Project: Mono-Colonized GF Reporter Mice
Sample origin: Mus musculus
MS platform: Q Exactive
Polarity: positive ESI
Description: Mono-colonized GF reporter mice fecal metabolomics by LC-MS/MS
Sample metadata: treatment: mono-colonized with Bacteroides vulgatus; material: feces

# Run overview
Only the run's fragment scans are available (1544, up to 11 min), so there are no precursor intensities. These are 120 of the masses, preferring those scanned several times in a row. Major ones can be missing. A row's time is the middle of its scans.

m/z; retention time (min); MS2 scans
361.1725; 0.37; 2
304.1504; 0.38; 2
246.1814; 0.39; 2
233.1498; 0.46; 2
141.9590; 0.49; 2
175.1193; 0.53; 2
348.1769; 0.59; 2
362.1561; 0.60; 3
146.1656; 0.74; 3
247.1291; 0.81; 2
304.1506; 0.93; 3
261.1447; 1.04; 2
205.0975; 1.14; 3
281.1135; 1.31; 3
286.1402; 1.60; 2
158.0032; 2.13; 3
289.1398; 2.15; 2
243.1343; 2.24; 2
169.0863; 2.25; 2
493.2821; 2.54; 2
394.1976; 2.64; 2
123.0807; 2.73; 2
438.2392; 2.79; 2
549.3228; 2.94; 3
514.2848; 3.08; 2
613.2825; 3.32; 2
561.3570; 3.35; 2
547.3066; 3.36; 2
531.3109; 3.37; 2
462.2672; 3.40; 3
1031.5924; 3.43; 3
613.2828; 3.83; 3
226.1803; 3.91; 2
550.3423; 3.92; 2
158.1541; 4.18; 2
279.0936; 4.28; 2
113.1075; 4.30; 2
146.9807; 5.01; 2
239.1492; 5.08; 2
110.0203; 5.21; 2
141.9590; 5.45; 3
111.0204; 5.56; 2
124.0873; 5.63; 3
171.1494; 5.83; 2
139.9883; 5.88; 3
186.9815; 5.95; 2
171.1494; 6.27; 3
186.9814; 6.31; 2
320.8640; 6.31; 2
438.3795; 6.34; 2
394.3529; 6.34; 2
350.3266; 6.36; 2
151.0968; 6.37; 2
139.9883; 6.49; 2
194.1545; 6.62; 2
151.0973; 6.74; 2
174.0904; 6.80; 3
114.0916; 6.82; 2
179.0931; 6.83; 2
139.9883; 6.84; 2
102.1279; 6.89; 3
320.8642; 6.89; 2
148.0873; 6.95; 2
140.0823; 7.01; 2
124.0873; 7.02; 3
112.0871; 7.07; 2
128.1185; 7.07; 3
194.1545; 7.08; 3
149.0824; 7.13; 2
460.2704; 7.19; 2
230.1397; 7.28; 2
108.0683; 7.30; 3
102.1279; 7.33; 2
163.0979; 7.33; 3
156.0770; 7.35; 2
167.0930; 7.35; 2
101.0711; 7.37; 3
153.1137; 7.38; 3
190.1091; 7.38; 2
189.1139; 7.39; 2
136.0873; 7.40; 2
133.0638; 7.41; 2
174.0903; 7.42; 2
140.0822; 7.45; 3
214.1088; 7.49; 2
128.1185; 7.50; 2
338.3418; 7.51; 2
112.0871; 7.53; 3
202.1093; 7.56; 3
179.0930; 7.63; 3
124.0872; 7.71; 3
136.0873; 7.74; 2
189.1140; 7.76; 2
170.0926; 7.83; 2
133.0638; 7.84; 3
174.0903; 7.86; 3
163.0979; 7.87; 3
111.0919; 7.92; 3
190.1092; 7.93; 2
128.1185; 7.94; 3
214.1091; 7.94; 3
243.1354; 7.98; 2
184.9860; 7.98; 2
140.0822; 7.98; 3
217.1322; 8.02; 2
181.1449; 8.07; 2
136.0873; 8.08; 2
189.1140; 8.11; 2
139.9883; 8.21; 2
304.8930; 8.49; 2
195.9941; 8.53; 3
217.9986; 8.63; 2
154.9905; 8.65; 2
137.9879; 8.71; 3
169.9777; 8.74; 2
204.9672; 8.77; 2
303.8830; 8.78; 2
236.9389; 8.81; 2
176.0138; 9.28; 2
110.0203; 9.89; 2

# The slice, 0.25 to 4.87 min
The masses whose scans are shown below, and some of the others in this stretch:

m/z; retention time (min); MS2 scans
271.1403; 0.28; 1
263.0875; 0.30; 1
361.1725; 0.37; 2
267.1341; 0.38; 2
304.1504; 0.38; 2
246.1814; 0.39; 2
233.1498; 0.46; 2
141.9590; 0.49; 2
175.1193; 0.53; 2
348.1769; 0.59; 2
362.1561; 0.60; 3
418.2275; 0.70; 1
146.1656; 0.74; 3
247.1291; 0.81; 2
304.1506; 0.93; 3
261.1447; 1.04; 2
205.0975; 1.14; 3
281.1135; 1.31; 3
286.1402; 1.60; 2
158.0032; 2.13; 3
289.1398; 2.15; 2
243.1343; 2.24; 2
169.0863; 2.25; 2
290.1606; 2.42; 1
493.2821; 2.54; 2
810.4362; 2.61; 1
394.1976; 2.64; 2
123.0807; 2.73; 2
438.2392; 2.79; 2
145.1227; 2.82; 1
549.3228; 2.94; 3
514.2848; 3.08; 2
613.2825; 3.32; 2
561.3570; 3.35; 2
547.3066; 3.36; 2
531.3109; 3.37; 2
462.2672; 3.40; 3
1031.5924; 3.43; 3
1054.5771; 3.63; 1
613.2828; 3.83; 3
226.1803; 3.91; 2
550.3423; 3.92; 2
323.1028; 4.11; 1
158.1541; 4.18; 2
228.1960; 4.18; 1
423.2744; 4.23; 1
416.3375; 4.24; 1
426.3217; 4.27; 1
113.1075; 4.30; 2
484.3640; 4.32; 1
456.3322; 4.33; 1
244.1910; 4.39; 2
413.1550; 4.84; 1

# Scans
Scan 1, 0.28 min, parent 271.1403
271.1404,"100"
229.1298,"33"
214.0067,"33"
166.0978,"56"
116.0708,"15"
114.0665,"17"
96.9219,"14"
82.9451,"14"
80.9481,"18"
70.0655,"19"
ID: Tentatively CC(=O)NC(CCCNc1nc(O)c(C)[nH]1)C(=O)O (C11H18N4O4, [M+H]+). Estimated probability 0.57. Likely class: Carboxylic acids and derivatives.
Ranked candidates for C11H18N4O4 [M+H]+:
  CC(=O)NC(CCCNc1nc(O)c(C)[nH]1)C(=O)O: 0.57
  something else: 0.43
Peaks:
  271.1404 = precursor
  229.1298 = C9H17N4O3+ (C2H2O lost)
  166.0978 = C8H12N3O+
  116.0708 = C5H10NO2+
  114.0665 = C4H8N3O+
  70.0655 = C4H8N+

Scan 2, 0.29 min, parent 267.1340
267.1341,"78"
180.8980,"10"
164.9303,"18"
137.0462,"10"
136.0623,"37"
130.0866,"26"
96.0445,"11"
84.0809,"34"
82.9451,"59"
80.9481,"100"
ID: Best ion formula, uncertain: C13H19N2O4+. A better scan would help confirm this.

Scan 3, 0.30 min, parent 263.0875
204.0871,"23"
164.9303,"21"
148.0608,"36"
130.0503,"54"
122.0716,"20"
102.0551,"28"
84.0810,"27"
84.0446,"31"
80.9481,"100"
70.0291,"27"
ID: Composition C9H15N2O7+; not identified further. Estimated probability 1.00.
Peaks:
  204.0871 = C8H14NO5+ (CHNO2 lost)
  148.0608 = C5H10NO4+
  130.0503 = C5H8NO3+
  102.0551 = C4H8NO2+
  84.0810 = C5H10N+
  84.0446 = C4H6NO+
  70.0291 = C3H4NO+

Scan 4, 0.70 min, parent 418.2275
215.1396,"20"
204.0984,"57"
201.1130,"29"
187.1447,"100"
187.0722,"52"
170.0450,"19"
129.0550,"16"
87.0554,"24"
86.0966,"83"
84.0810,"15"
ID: Fragments with one fitting formula: 170.0450 C7H8NO4+, 129.0550 C6H9O3+, 87.0554 C3H7N2O+, 86.0966 C5H12N+, 84.0810 C5H10N+. Often a marker: 86.0966 (leucine or isoleucine immonium); isomers are possible. Formula: undetermined. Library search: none.

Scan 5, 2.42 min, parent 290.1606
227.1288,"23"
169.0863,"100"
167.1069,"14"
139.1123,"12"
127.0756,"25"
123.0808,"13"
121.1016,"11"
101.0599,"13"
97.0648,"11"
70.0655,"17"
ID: C13H24NO6+; most likely C13H20O6 as [M+NH4]+. No structure assigned. Estimated probability 0.88.
Ranked candidates for C13H20O6 [M+NH4]+:
  6,8-dioxotridecanedioic acid, O=C(O)CCCCC(=O)CC(=O)CCCCC(=O)O: 0.05
  CCC1CC(=O)OC(C)CC(=O)OC(C)CC(=O)O1: 0.03
  CC(C)(CC(=O)CC(=O)CC(C)(C)C(=O)O)C(=O)O (in silico): 0.03
  something else: 0.89
Peaks:
  227.1288 = C12H19O4+ (CH5NO2 lost)
  169.0863 = C9H13O3+
  167.1069 = C10H15O2+
  139.1123 = C9H15O+
  127.0756 = C7H11O2+
  123.0808 = C8H11O+
  121.1016 = C9H13+
  101.0599 = C5H9O2+
  97.0648 = C6H9O+

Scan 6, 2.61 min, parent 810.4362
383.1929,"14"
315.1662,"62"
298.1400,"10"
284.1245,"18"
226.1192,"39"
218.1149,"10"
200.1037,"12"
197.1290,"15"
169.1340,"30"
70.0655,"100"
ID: Fragments with one fitting formula: 169.1340 C9H17N2O+, 70.0655 C4H8N+. Often a marker: 70.0655 (proline immonium); isomers are possible. Formula: undetermined. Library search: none.

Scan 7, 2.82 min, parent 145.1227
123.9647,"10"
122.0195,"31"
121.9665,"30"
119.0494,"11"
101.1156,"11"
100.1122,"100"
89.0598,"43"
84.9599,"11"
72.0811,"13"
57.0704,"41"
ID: C8H17O2+; most likely C8H16O2 as [M+H]+. No structure assigned. Much of the strong signal is not assigned to this ion.

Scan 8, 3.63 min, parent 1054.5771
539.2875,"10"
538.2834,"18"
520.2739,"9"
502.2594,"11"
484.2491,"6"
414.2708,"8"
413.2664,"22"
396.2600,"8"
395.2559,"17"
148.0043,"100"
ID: Composition C52H90N2NaO14S2+; not identified further. The selected precursor is its M+1 isotope peak. Estimated probability 0.98.

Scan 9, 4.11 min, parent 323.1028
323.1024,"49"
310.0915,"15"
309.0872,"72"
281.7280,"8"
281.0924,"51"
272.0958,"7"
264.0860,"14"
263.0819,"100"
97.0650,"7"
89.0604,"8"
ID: Tentatively COC(=O)c1cc2c([nH]c3ccccc32)c(-c2ccc(CO)o2)n1 (C18H14N2O4, [M+H]+). Estimated probability 0.61.
Ranked candidates for C18H14N2O4 [M+H]+:
  COC(=O)c1cc2c([nH]c3ccccc32)c(-c2ccc(CO)o2)n1: 0.61
  something else: 0.39
Peaks:
  323.1024 = precursor
  309.0872 = C17H13N2O4+ (CH2 lost)
  281.0924 = C16H13N2O3+ (C2H2O lost)
  263.0819 = C16H11N2O2+ (C2H4O2 lost)
  97.0650 = C6H9O+

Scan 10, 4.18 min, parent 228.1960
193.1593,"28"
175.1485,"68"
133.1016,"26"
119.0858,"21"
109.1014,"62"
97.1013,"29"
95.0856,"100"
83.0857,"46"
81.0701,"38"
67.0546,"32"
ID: Composition C13H26NO2+; not identified further. Estimated probability 1.00. Likely class: Fatty Acyls.
Peaks:
  193.1593 = C13H21O+ (H2O + NH3 lost)
  175.1485 = C13H19+ (2 H2O + NH3 lost)
  133.1016 = C10H13+
  119.0858 = C9H11+
  109.1014 = C8H13+
  97.1013 = C7H13+
  95.0856 = C7H11+
  83.0857 = C6H11+
  81.0701 = C6H9+
  67.0546 = C5H7+

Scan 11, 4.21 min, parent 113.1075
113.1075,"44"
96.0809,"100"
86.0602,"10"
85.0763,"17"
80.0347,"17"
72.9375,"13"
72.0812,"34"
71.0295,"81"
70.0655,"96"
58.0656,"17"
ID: Composition C6H13N2+; not identified further. Estimated probability 1.00.
Peaks:
  113.1075 = precursor
  96.0809 = C6H10N+ (NH3 lost)
  85.0763 = C4H9N2+ (C2H4 lost)
  72.0812 = C4H10N+ (C2H3N lost)
  70.0655 = C4H8N+ (C2H5N lost)
  58.0656 = C3H8N+ (C3H5N lost)

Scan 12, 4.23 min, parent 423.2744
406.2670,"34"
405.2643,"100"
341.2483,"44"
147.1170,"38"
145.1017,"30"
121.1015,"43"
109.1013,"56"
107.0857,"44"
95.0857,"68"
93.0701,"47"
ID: C24H39O6+; most likely C24H38O6 as [M+H]+. No structure assigned. Estimated probability 0.91.
Peaks:
  405.2643 = C24H37O5+ (H2O lost)
  341.2483 = C23H33O2+
  147.1170 = C11H15+
  145.1017 = C11H13+
  121.1015 = C9H13+
  109.1013 = C8H13+
  107.0857 = C8H11+
  95.0857 = C7H11+
  93.0701 = C7H9+

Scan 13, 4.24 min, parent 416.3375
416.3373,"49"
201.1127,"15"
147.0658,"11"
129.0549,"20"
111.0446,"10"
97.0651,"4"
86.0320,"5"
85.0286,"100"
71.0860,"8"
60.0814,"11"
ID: Fragments are those of a acylcarnitine. Mass fits CAR 16:0;O, C23H45NO5, as [M+H]+.
Peaks:
  416.3373 = precursor
  201.1127 = C10H17O4+
  147.0658 = C6H11O4+
  129.0549 = C6H9O3+
  111.0446 = C6H7O2+
  85.0286 = C4H5O2+
  71.0860 = C5H11+
  60.0814 = C3H10N+

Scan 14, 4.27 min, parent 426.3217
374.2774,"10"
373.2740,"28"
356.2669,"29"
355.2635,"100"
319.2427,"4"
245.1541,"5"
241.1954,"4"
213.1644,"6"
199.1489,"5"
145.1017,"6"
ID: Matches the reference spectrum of cholic acid. Formula C24H40O5, ion [M+NH4]+, structure CC(CCC(=O)O)C1CCC2C3C(O)CC4CC(O)CCC4(C)C3CC(O)C12C. Compound class: Lipids and lipid-like molecules / Steroids and steroid derivatives.
Peaks:
  373.2740 = C24H37O3+ (2 H2O + NH3 lost)
  355.2635 = C24H35O2+
  213.1644 = C16H21+
  199.1489 = C15H19+
  145.1017 = C11H13+

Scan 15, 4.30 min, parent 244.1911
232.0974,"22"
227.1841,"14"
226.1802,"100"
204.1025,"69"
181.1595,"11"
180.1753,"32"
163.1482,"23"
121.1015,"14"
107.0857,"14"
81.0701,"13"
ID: C13H26NO3+; most likely C13H25NO3 as [M+H]+. No structure assigned. Estimated probability 0.90.
Peaks:
  226.1802 = C13H24NO2+ (H2O lost)
  181.1595 = C12H21O+ (CH5NO2 lost)
  180.1753 = C12H22N+ (CH2O2 + H2O lost)
  163.1482 = C12H19+
  121.1015 = C9H13+
  107.0857 = C8H11+
  81.0701 = C6H9+

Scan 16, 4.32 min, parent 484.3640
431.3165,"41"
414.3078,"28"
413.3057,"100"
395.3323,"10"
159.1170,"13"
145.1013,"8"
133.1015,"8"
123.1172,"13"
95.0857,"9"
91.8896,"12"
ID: C27H50NO6+; most likely C27H46O6 as [M+NH4]+. No structure assigned. Estimated probability 0.91. Likely class: Steroids and steroid derivatives.
Ranked candidates for C27H46O6 [M+NH4]+:
  CC(CCC(O)C(C)C(=O)O)C1CCC2C3C(O)CC4CC(O)CCC4(C)C3CC(O)C12C: 0.13
  CC(CCCC(C)(O)C(=O)O)C1CCC2C3C(O)CC4CC(O)CCC4(C)C3CC(O)C12C: 0.11
  CC(CCC(O)C(C)C(=O)O)C1C(O)CC2C3C(O)CC4CC(O)CCC4(C)C3CCC21C: 0.03
  something else: 0.73
Peaks:
  431.3165 = C27H43O4+ (2 H2O + NH3 lost)
  413.3057 = C27H41O3+
  159.1170 = C12H15+
  145.1013 = C11H13+
  133.1015 = C10H13+
  123.1172 = C9H15+
  95.0857 = C7H11+

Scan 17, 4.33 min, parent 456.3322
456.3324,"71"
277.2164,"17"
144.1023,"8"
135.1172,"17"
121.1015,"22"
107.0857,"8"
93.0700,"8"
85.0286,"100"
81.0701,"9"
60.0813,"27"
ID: [M+H]+ of CAR 18:2;O2, C25H45NO6 (rule-based lipid annotation).
Peaks:
  456.3324 = precursor
  277.2164 = C18H29O2+
  144.1023 = C7H14NO2+
  135.1172 = C10H15+
  121.1015 = C9H13+
  107.0857 = C8H11+
  93.0700 = C7H9+
  85.0286 = C4H5O2+
  81.0701 = C6H9+
  60.0813 = C3H10N+

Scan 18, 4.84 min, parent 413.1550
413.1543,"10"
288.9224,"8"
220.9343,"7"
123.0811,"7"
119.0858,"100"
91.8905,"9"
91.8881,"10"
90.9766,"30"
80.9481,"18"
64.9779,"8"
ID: Best ion formula, uncertain: C22H30KO3S+. Another ion of the same compound would help confirm this. Estimated probability 0.71.
Peaks:
  413.1543 = precursor
  123.0811 = C8H11O+
  119.0858 = C9H11+

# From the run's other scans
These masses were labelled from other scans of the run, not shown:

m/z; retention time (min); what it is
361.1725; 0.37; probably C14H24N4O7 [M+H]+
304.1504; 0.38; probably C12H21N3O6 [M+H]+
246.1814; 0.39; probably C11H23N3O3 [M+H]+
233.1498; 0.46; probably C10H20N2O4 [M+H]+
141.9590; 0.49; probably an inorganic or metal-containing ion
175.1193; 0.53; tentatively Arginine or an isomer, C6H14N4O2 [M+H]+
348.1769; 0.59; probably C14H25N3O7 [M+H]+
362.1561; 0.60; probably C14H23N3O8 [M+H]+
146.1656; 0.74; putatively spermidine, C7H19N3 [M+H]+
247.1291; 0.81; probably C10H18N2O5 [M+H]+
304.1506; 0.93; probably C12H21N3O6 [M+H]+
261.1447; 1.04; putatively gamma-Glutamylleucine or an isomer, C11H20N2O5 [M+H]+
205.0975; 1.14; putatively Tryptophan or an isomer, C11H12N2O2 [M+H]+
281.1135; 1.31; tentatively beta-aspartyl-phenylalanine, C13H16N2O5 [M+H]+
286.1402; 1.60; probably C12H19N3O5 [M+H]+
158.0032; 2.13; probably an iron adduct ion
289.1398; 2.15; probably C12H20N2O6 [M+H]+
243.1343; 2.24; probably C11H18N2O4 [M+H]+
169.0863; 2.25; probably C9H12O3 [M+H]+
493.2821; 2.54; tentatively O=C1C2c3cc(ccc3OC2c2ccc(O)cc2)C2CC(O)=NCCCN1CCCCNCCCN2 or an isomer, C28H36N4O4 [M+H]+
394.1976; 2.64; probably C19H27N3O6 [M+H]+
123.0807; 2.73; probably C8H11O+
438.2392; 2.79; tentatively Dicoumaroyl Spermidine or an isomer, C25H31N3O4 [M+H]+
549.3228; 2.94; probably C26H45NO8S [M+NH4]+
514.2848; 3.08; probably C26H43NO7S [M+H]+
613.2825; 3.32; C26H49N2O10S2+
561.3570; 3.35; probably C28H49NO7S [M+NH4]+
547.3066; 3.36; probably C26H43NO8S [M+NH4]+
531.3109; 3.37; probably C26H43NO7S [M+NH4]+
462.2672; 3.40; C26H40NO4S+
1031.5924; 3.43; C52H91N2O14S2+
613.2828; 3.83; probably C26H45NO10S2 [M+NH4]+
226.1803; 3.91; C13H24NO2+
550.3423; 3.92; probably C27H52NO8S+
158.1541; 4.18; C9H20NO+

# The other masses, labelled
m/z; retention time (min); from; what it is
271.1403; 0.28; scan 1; tentatively CC(=O)NC(CCCNc1nc(O)c(C)[nH]1)C(=O)O, C11H18N4O4 [M+H]+
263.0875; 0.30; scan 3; C9H15N2O7+
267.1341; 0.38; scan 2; tentatively C13H19N2O4+
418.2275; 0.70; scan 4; unassigned
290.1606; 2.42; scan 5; probably C13H20O6 [M+NH4]+
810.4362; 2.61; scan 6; unassigned
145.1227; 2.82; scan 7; probably C8H16O2 [M+H]+ (the spectrum may be mixed)
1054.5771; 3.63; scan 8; perhaps an isotope peak of C52H90N2NaO14S2+
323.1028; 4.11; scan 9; tentatively COC(=O)c1cc2c([nH]c3ccccc32)c(-c2ccc(CO)o2)n1, C18H14N2O4 [M+H]+
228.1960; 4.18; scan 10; C13H26NO2+
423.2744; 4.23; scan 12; probably C24H38O6 [M+H]+
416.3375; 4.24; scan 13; CAR 16:0;O, C23H45NO5 [M+H]+
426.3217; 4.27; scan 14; putatively cholic acid, C24H40O5 [M+NH4]+
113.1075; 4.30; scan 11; C6H13N2+
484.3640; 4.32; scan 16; probably C27H46O6 [M+NH4]+
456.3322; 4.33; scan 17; CAR 18:2;O2, C25H45NO6 [M+H]+
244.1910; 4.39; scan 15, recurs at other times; probably C13H25NO3 [M+H]+ (perhaps background, or a peak's tail)
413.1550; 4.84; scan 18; tentatively C22H30KO3S+